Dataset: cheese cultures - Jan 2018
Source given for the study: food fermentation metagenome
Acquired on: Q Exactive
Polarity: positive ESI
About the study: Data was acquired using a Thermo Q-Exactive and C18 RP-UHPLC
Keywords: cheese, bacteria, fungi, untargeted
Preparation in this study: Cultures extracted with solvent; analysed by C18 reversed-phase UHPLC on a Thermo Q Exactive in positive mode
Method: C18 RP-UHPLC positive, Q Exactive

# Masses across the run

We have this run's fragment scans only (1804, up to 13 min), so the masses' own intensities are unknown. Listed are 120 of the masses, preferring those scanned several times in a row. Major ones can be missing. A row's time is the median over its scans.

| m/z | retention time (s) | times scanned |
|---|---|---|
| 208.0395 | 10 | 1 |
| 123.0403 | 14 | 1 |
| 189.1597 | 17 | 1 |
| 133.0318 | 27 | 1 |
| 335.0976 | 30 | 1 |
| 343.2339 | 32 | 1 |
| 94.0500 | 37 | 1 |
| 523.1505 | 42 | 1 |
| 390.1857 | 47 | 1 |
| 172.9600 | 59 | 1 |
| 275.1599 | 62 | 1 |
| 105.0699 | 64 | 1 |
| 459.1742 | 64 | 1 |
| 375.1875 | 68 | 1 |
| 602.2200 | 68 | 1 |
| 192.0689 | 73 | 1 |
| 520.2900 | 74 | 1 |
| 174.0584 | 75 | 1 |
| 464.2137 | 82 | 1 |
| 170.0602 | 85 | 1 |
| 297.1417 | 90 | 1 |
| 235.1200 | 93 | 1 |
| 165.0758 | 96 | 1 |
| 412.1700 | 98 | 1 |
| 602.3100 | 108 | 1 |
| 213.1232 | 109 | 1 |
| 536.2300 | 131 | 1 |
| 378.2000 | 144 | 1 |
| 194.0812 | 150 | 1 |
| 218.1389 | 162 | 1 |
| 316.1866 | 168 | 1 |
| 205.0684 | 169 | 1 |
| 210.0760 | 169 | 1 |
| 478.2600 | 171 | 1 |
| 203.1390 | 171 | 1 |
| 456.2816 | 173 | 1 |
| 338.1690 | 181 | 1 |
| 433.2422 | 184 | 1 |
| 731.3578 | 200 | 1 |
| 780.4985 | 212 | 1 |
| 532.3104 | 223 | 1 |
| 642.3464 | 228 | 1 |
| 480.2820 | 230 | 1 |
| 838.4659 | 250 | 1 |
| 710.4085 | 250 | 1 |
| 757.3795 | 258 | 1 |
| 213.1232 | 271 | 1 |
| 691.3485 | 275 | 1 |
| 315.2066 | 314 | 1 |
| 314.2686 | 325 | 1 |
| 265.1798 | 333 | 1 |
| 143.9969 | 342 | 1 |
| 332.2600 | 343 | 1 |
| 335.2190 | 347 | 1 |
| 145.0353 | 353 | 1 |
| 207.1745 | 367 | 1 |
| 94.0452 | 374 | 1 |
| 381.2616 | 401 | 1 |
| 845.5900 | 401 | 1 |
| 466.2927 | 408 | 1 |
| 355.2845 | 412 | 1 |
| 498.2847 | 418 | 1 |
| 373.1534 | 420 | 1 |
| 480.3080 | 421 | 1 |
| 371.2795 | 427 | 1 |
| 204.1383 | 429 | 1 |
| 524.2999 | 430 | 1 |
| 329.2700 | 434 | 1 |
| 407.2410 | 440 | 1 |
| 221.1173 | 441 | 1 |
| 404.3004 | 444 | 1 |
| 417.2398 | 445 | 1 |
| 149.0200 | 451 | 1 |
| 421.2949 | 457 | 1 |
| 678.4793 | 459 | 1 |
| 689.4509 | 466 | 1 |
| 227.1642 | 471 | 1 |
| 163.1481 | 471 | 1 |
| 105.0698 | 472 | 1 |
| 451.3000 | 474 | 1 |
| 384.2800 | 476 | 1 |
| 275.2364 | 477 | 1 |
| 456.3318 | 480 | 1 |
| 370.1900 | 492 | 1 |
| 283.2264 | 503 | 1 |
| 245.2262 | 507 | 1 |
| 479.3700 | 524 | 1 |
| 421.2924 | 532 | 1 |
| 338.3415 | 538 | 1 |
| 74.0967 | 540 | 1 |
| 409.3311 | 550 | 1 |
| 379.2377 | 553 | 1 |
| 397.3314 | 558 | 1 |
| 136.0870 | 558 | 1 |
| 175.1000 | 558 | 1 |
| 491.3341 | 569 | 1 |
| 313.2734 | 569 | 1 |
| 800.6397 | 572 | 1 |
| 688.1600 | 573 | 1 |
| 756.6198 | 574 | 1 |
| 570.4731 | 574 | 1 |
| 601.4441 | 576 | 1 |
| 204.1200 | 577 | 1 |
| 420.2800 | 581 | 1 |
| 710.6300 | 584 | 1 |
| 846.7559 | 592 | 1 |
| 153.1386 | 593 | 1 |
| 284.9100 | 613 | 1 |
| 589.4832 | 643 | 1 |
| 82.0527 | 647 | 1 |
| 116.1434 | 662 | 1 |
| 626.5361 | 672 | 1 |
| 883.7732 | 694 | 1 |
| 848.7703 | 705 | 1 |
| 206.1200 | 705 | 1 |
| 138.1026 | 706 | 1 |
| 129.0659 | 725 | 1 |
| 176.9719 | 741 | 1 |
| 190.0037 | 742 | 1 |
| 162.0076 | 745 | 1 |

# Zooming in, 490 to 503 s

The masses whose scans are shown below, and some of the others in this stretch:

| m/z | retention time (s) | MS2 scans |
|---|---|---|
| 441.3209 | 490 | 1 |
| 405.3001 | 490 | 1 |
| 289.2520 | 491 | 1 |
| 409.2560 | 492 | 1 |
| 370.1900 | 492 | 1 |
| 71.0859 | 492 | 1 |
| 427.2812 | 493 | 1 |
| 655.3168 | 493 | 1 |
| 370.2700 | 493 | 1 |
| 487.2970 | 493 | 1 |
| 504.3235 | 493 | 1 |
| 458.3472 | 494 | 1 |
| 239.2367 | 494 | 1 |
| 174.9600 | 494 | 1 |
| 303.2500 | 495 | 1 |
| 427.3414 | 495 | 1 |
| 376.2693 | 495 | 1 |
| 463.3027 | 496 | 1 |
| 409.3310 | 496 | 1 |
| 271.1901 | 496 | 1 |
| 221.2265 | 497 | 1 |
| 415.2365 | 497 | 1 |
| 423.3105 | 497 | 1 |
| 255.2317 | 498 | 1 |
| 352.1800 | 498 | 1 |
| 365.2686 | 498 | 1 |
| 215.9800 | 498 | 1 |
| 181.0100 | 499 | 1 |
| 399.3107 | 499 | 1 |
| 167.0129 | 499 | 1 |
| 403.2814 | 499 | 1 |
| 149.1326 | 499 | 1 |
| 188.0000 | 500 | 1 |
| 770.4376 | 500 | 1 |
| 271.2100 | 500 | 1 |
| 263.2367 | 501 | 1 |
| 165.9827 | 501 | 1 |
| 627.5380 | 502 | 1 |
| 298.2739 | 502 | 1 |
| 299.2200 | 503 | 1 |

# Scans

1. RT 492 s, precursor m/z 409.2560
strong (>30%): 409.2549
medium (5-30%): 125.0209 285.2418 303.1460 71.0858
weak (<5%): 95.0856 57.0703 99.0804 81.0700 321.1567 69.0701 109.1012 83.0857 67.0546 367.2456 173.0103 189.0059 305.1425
Losses from the precursor: C2H2O to 367.2456. Small ions: 109.1012 C8H13+, 99.0804 C6H11O+, 95.0856 C7H11+, 83.0857 C6H11+, 81.0700 C6H9+, 71.0858 C5H11+, 69.0701 C5H9+, 67.0546 C5H7+, 57.0703 C4H9+.

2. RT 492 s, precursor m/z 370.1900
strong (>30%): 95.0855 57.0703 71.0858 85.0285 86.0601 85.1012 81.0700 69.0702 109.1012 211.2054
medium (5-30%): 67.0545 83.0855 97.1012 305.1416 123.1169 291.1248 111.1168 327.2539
Small ions: 123.1169 C9H15+, 111.1168 C8H15+, 109.1012 C8H13+, 97.1012 C7H13+, 95.0855 C7H11+, 86.0601 C4H8NO+, 85.1012 C6H13+, 85.0285 C4H5O2+, 83.0855 C6H11+, 81.0700 C6H9+, 71.0858 C5H11+, 69.0702 C5H9+, 67.0545 C5H7+, 57.0703 C4H9+.

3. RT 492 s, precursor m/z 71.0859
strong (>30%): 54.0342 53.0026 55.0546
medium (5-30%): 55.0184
Ion formula C5H11+; adduct and structure open. Possibly formed in the source.

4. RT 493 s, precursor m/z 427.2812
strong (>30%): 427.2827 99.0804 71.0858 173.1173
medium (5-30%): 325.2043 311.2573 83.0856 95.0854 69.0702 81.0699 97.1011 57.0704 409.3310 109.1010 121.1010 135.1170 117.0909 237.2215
Tentatively the lipid MG 22:5 (C25H40O4, [M+Na]+). Another ion of the same compound would help confirm this. Estimated probability 0.82.
Peak formulas, by exact mass:
57.0704 C4H9+
69.0702 C5H9+
71.0858 C5H11+
81.0699 C6H9+
83.0856 C6H11+
95.0854 C7H11+
97.1011 C7H13+
99.0804 C6H11O+
109.1010 C8H13+
117.0909 C6H13O2+
121.1010 C9H13+
135.1170 C10H15+
173.1173 C9H17O3+
237.2215 C16H29O+
311.2573 C19H35O3+
427.2827 C25H40NaO4+ precursor

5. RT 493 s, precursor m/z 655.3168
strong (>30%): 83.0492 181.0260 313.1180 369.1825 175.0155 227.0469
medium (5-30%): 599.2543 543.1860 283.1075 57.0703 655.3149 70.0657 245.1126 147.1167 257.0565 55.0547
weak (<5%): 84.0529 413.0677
Losses from the precursor: C4H8 to 599.2543. Small ions: 147.1167 C11H15+, 83.0492 C5H7O+, 70.0657 C4H8N+, 57.0703 C4H9+, 55.0547 C4H7+. Candidate ion formulas, none certain: C40H44N2NaO5+ 0.17.

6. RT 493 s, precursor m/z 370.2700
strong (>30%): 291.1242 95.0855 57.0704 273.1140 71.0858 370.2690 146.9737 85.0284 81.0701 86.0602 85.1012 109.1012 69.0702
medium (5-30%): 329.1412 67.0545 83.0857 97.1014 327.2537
Small ions: 109.1012 C8H13+, 97.1014 C7H13+, 95.0855 C7H11+, 86.0602 C4H8NO+, 85.1012 C6H13+, 85.0284 C4H5O2+, 83.0857 C6H11+, 81.0701 C6H9+, 71.0858 C5H11+, 69.0702 C5H9+, 67.0545 C5H7+, 57.0704 C4H9+.

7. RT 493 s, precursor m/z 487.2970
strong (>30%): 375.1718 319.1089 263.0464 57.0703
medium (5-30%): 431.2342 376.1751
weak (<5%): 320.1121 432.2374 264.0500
Tentatively CC(C)(C)c1cc2c(c(C(C)(C)C)c1)OP(=O)(O)Oc1c(cc(C(C)(C)C)cc1C(C)(C)C)C2 (C29H43O4P, [M+H]+). Estimated probability 0.53.
Peak formulas, by exact mass:
57.0703 C4H9+
263.0464 C13H12O4P+
319.1089 C17H20O4P+
375.1718 C21H28O4P+
431.2342 C25H36O4P+ loss of C4H8
Candidates for C29H43O4P [M+H]+, with the chance of each:
CC(C)(C)c1cc2c(c(C(C)(C)C)c1)OP(=O)(O)Oc1c(cc(C(C)(C)C)cc1C(C)(C)C)C2 53%
CC(C)(C)c1ccc2c(C(C)(C)C)c1Cc1c(C(C)(C)C)ccc(c1C(C)(C)C)OP(=O)(O)O2 4%
COP1(=O)Oc2c(cc(C(C)(C)C)cc2C(C)(C)C)-c2cc(C(C)(C)C)cc(C(C)(C)C)c2O1 4%
CC(C)(C)c1cc2c(c(C(C)(C)C)c1)Cc1c(cc(C(C)(C)C)cc1C(C)(C)C)OP(=O)(O)O2 4%
other 35%

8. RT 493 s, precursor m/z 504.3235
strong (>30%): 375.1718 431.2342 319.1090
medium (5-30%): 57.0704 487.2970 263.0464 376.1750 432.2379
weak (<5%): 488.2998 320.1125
Appears at about the same time as scan 7, and together they fit one molecule, C29H43O4P, as [M+H]+ there and [M+NH4]+ here. Tentatively CC(C)(C)c1cc2c(c(C(C)(C)C)c1)OP(=O)(O)Oc1c(cc(C(C)(C)C)cc1C(C)(C)C)C2 (C29H43O4P, [M+NH4]+). Estimated probability 0.62.
Peak formulas, by exact mass:
57.0704 C4H9+
263.0464 C13H12O4P+
319.1090 C17H20O4P+
375.1718 C21H28O4P+
431.2342 C25H36O4P+ loss of C4H11N
487.2970 C29H44O4P+ loss of NH3
Candidates for C29H43O4P [M+NH4]+, with the chance of each:
CC(C)(C)c1cc2c(c(C(C)(C)C)c1)OP(=O)(O)Oc1c(cc(C(C)(C)C)cc1C(C)(C)C)C2 62%
other 38%

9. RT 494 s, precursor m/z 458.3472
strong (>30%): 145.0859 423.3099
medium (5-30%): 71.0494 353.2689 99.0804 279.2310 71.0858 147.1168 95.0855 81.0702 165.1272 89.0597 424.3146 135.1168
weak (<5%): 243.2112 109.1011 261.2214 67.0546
Tentative composition C25H48NO6+.
Peak formulas, by exact mass:
67.0546 C5H7+
71.0494 C4H7O+
71.0858 C5H11+
81.0702 C6H9+
95.0855 C7H11+
99.0804 C6H11O+
109.1011 C8H13+
135.1168 C10H15+
145.0859 C7H13O3+
147.1168 C11H15+
165.1272 C11H17O+
243.2112 C18H27+
279.2310 C18H31O2+
353.2689 C21H37O4+
423.3099 C25H43O5+ loss of H2O + NH3

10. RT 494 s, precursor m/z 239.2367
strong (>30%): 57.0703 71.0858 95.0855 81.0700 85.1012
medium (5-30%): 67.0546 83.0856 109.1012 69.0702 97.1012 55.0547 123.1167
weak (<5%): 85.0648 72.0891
Ion formula C16H31O+; adduct and structure open. Estimated probability 1.00.
Peak formulas, by exact mass:
55.0547 C4H7+
57.0703 C4H9+
67.0546 C5H7+
69.0702 C5H9+
71.0858 C5H11+
81.0700 C6H9+
83.0856 C6H11+
85.1012 C6H13+
95.0855 C7H11+
97.1012 C7H13+
109.1012 C8H13+
123.1167 C9H15+

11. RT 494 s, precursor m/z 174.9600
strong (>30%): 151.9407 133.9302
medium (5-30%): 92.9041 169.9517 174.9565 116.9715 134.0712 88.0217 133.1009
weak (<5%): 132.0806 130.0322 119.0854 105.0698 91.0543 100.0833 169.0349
Likely inorganic or metal-containing ion. This scan alone may not settle the call. Estimated probability 0.78.

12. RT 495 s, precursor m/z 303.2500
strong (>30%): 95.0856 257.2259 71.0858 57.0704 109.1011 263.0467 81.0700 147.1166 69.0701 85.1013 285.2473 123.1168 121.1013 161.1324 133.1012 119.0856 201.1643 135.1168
Small ions: 95.0856 C7H11+, 85.1013 C6H13+, 81.0700 C6H9+, 71.0858 C5H11+, 69.0701 C5H9+, 57.0704 C4H9+.

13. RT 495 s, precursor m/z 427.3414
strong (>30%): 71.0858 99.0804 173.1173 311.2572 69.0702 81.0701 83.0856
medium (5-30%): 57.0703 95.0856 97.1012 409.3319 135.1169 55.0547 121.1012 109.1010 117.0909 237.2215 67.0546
Tentative composition C25H47O5+.
Peak formulas, by exact mass:
55.0547 C4H7+
57.0703 C4H9+
67.0546 C5H7+
69.0702 C5H9+
71.0858 C5H11+
81.0701 C6H9+
83.0856 C6H11+
95.0856 C7H11+
97.1012 C7H13+
99.0804 C6H11O+
109.1010 C8H13+
117.0909 C6H13O2+
121.1012 C9H13+
135.1169 C10H15+
173.1173 C9H17O3+
237.2215 C16H29O+
311.2572 C19H35O3+
409.3319 C25H45O4+ loss of H2O

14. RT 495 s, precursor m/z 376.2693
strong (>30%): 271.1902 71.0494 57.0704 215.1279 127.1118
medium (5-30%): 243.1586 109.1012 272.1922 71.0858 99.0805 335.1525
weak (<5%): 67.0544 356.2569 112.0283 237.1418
Tentative composition C19H38NO6+.
Peak formulas, by exact mass:
57.0704 C4H9+
67.0544 C5H7+
71.0494 C4H7O+
71.0858 C5H11+
99.0805 C6H11O+
109.1012 C8H13+
127.1118 C8H15O+
215.1279 C11H19O4+
243.1586 C13H23O4+
271.1902 C15H27O4+

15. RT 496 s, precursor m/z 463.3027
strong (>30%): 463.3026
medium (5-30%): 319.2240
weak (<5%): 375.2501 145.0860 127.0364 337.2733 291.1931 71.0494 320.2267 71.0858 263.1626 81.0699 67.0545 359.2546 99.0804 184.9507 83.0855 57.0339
Tentative composition C25H44NaO6+.
Peak formulas, by exact mass:
67.0545 C5H7+
71.0494 C4H7O+
71.0858 C5H11+
81.0699 C6H9+
99.0804 C6H11O+
127.0364 C4H8NaO3+
145.0860 C7H13O3+
263.1626 C14H24NaO3+
291.1931 C16H28NaO3+
319.2240 C18H32NaO3+
337.2733 C21H37O3+
359.2546 C21H36NaO3+
375.2501 C21H36NaO4+ loss of C4H8O2
463.3026 C25H44NaO6+ precursor

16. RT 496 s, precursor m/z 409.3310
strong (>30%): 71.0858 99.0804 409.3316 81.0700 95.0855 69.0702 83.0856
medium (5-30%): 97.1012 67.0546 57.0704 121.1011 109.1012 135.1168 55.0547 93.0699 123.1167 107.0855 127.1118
Ion formula C25H45O4+; adduct and structure open. Estimated probability 0.98.
Peak formulas, by exact mass:
55.0547 C4H7+
57.0704 C4H9+
67.0546 C5H7+
69.0702 C5H9+
71.0858 C5H11+
81.0700 C6H9+
83.0856 C6H11+
93.0699 C7H9+
95.0855 C7H11+
97.1012 C7H13+
99.0804 C6H11O+
107.0855 C8H11+
109.1012 C8H13+
121.1011 C9H13+
123.1167 C9H15+
127.1118 C8H15O+
135.1168 C10H15+
409.3316 C25H45O4+ precursor

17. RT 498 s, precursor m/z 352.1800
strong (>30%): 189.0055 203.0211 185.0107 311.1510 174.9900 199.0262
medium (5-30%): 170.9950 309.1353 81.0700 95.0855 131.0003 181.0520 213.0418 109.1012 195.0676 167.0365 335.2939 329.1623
Likely metal adduct ion. This scan alone may not settle the call. Estimated probability 0.74.

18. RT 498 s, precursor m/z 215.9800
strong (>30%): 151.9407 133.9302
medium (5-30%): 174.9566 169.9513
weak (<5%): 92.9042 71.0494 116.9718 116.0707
Likely inorganic or metal-containing ion. Estimated probability 0.80.

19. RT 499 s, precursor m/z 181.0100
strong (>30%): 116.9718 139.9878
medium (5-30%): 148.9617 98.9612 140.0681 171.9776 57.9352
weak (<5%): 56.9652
Likely inorganic or metal-containing ion. Estimated probability 0.80.

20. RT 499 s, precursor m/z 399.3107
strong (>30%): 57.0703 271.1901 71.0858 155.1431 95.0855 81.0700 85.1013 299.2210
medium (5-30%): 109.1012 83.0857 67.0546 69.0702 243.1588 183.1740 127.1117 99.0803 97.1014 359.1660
Tentative composition C23H43O5+. Estimated probability 0.70.
Peak formulas, by exact mass:
57.0703 C4H9+
67.0546 C5H7+
69.0702 C5H9+
71.0858 C5H11+
81.0700 C6H9+
83.0857 C6H11+
85.1013 C6H13+
95.0855 C7H11+
97.1014 C7H13+
99.0803 C6H11O+
109.1012 C8H13+
127.1117 C8H15O+
155.1431 C10H19O+
183.1740 C12H23O+
243.1588 C13H23O4+
271.1901 C15H27O4+
299.2210 C17H31O4+

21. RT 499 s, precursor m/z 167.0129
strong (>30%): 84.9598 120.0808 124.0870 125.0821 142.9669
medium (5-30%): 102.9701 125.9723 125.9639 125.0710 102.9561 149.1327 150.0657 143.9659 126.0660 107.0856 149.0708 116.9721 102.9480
Likely inorganic or metal-containing ion. This scan alone may not settle the call. Estimated probability 0.78.

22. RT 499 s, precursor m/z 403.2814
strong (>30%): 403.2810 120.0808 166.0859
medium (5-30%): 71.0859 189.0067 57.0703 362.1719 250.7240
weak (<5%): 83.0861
Small ions: 120.0808 C8H10N+, 83.0861 C6H11+, 71.0859 C5H11+, 57.0703 C4H9+. Commonly read as 120.0808 (phenylalanine immonium), though other structures fit. Candidate ion formulas, none certain: C20H39N2O6+ 0.09.

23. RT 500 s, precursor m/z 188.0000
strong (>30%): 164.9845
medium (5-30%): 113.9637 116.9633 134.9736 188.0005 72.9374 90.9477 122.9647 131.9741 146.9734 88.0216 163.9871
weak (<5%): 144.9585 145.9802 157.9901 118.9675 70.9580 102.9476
Likely inorganic or metal-containing ion. Estimated probability 0.80.

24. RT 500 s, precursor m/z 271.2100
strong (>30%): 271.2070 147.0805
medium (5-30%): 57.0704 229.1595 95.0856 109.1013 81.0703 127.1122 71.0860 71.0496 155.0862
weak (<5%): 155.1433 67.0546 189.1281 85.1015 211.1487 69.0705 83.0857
Small ions: 155.1433 C10H19O+, 127.1122 C8H15O+, 109.1013 C8H13+, 95.0856 C7H11+, 85.1015 C6H13+, 83.0857 C6H11+, 81.0703 C6H9+, 71.0860 C5H11+, 71.0496 C4H7O+, 69.0705 C5H9+, 67.0546 C5H7+, 57.0704 C4H9+.

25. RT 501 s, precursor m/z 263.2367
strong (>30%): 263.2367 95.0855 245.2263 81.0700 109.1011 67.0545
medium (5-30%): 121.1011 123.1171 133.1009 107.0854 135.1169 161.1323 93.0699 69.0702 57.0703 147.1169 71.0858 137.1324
Ion formula C18H31O+; adduct and structure open. Estimated probability 1.00. Likely class: Fatty Acyls.
Peak formulas, by exact mass:
57.0703 C4H9+
67.0545 C5H7+
69.0702 C5H9+
71.0858 C5H11+
81.0700 C6H9+
93.0699 C7H9+
95.0855 C7H11+
107.0854 C8H11+
109.1011 C8H13+
121.1011 C9H13+
123.1171 C9H15+
133.1009 C10H13+
135.1169 C10H15+
137.1324 C10H17+
147.1169 C11H15+
161.1323 C12H17+
245.2263 C18H29+ loss of H2O
263.2367 C18H31O+ precursor

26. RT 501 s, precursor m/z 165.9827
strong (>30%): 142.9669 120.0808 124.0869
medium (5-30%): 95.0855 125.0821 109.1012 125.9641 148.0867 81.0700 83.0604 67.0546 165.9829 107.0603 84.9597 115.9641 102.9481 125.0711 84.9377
Likely inorganic or metal-containing ion. This scan alone may not settle the call. Estimated probability 0.78.

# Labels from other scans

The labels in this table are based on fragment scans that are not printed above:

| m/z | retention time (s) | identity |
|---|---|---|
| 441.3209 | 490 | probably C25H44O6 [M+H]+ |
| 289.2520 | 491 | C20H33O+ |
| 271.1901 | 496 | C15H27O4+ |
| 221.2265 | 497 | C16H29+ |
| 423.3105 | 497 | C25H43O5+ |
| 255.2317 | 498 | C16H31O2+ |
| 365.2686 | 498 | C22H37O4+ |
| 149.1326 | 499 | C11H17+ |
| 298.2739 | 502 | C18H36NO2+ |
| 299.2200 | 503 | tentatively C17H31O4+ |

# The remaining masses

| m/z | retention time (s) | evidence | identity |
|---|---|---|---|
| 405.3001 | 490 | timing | probably [M+H]+ of the molecule that gives 427.2812 (tentatively MG 22:5) |
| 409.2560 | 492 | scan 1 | no label |
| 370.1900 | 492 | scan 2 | no label |
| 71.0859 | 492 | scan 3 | probably C5H11+ |
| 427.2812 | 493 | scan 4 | tentatively MG 22:5, C25H40O4 [M+Na]+ |
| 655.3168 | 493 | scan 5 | no label |
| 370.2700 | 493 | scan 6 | no label |
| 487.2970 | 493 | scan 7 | tentatively CC(C)(C)c1cc2c(c(C(C)(C)C)c1)OP(=O)(O)Oc1c(cc(C(C)(C)C)cc1C(C)(C)C)C2, C29H43O4P [M+H]+, usually a lab contaminant |
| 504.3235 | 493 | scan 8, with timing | probably [M+NH4]+ of the molecule that gives 487.2970 (C29H43O4P), usually a lab contaminant |
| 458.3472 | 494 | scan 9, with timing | probably [M+NH4]+ of the molecule that gives 441.3209 (C25H44O6) |
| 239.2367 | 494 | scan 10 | C16H31O+ |
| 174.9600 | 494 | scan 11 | probably an inorganic or metal-containing ion |
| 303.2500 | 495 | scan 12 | no label |
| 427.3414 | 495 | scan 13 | tentatively C25H47O5+ |
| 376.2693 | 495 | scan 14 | tentatively C19H38NO6+ |
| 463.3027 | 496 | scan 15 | tentatively C25H44NaO6+ |
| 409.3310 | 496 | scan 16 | C25H45O4+ |
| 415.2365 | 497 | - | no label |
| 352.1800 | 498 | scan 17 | probably a metal adduct ion |
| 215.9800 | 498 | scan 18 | probably an inorganic or metal-containing ion |
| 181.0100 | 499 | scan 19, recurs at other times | probably an inorganic or metal-containing ion (perhaps background, or a peak's tail) |
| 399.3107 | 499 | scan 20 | tentatively C23H43O5+ |
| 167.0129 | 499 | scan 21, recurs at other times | probably an inorganic or metal-containing ion (perhaps background, or a peak's tail) |
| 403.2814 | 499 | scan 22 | no label |
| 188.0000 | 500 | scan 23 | probably an inorganic or metal-containing ion |
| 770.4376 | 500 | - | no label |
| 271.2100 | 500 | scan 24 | no label |
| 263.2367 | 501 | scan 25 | C18H31O+ |
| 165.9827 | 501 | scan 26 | probably an inorganic or metal-containing ion |
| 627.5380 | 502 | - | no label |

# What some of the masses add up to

- At 490 s, 2 masses probably come from one molecule, C25H44O6: 441.3209 [M+H]+ and 458.3472 [M+NH4]+.
- At 493 s, 2 masses probably come from one molecule, tentatively MG 22:5 (C25H40O4): 427.2812 [M+Na]+ and 405.3001 [M+H]+.
- At 493 s, 2 masses probably come from one molecule, tentatively CC(C)(C)c1cc2c(c(C(C)(C)C)c1)OP(=O)(O)Oc1c(cc(C(C)(C)C)cc1C(C)(C)C)C2 (C29H43O4P), usually a lab contaminant: 487.2970 [M+H]+ and 504.3235 [M+NH4]+.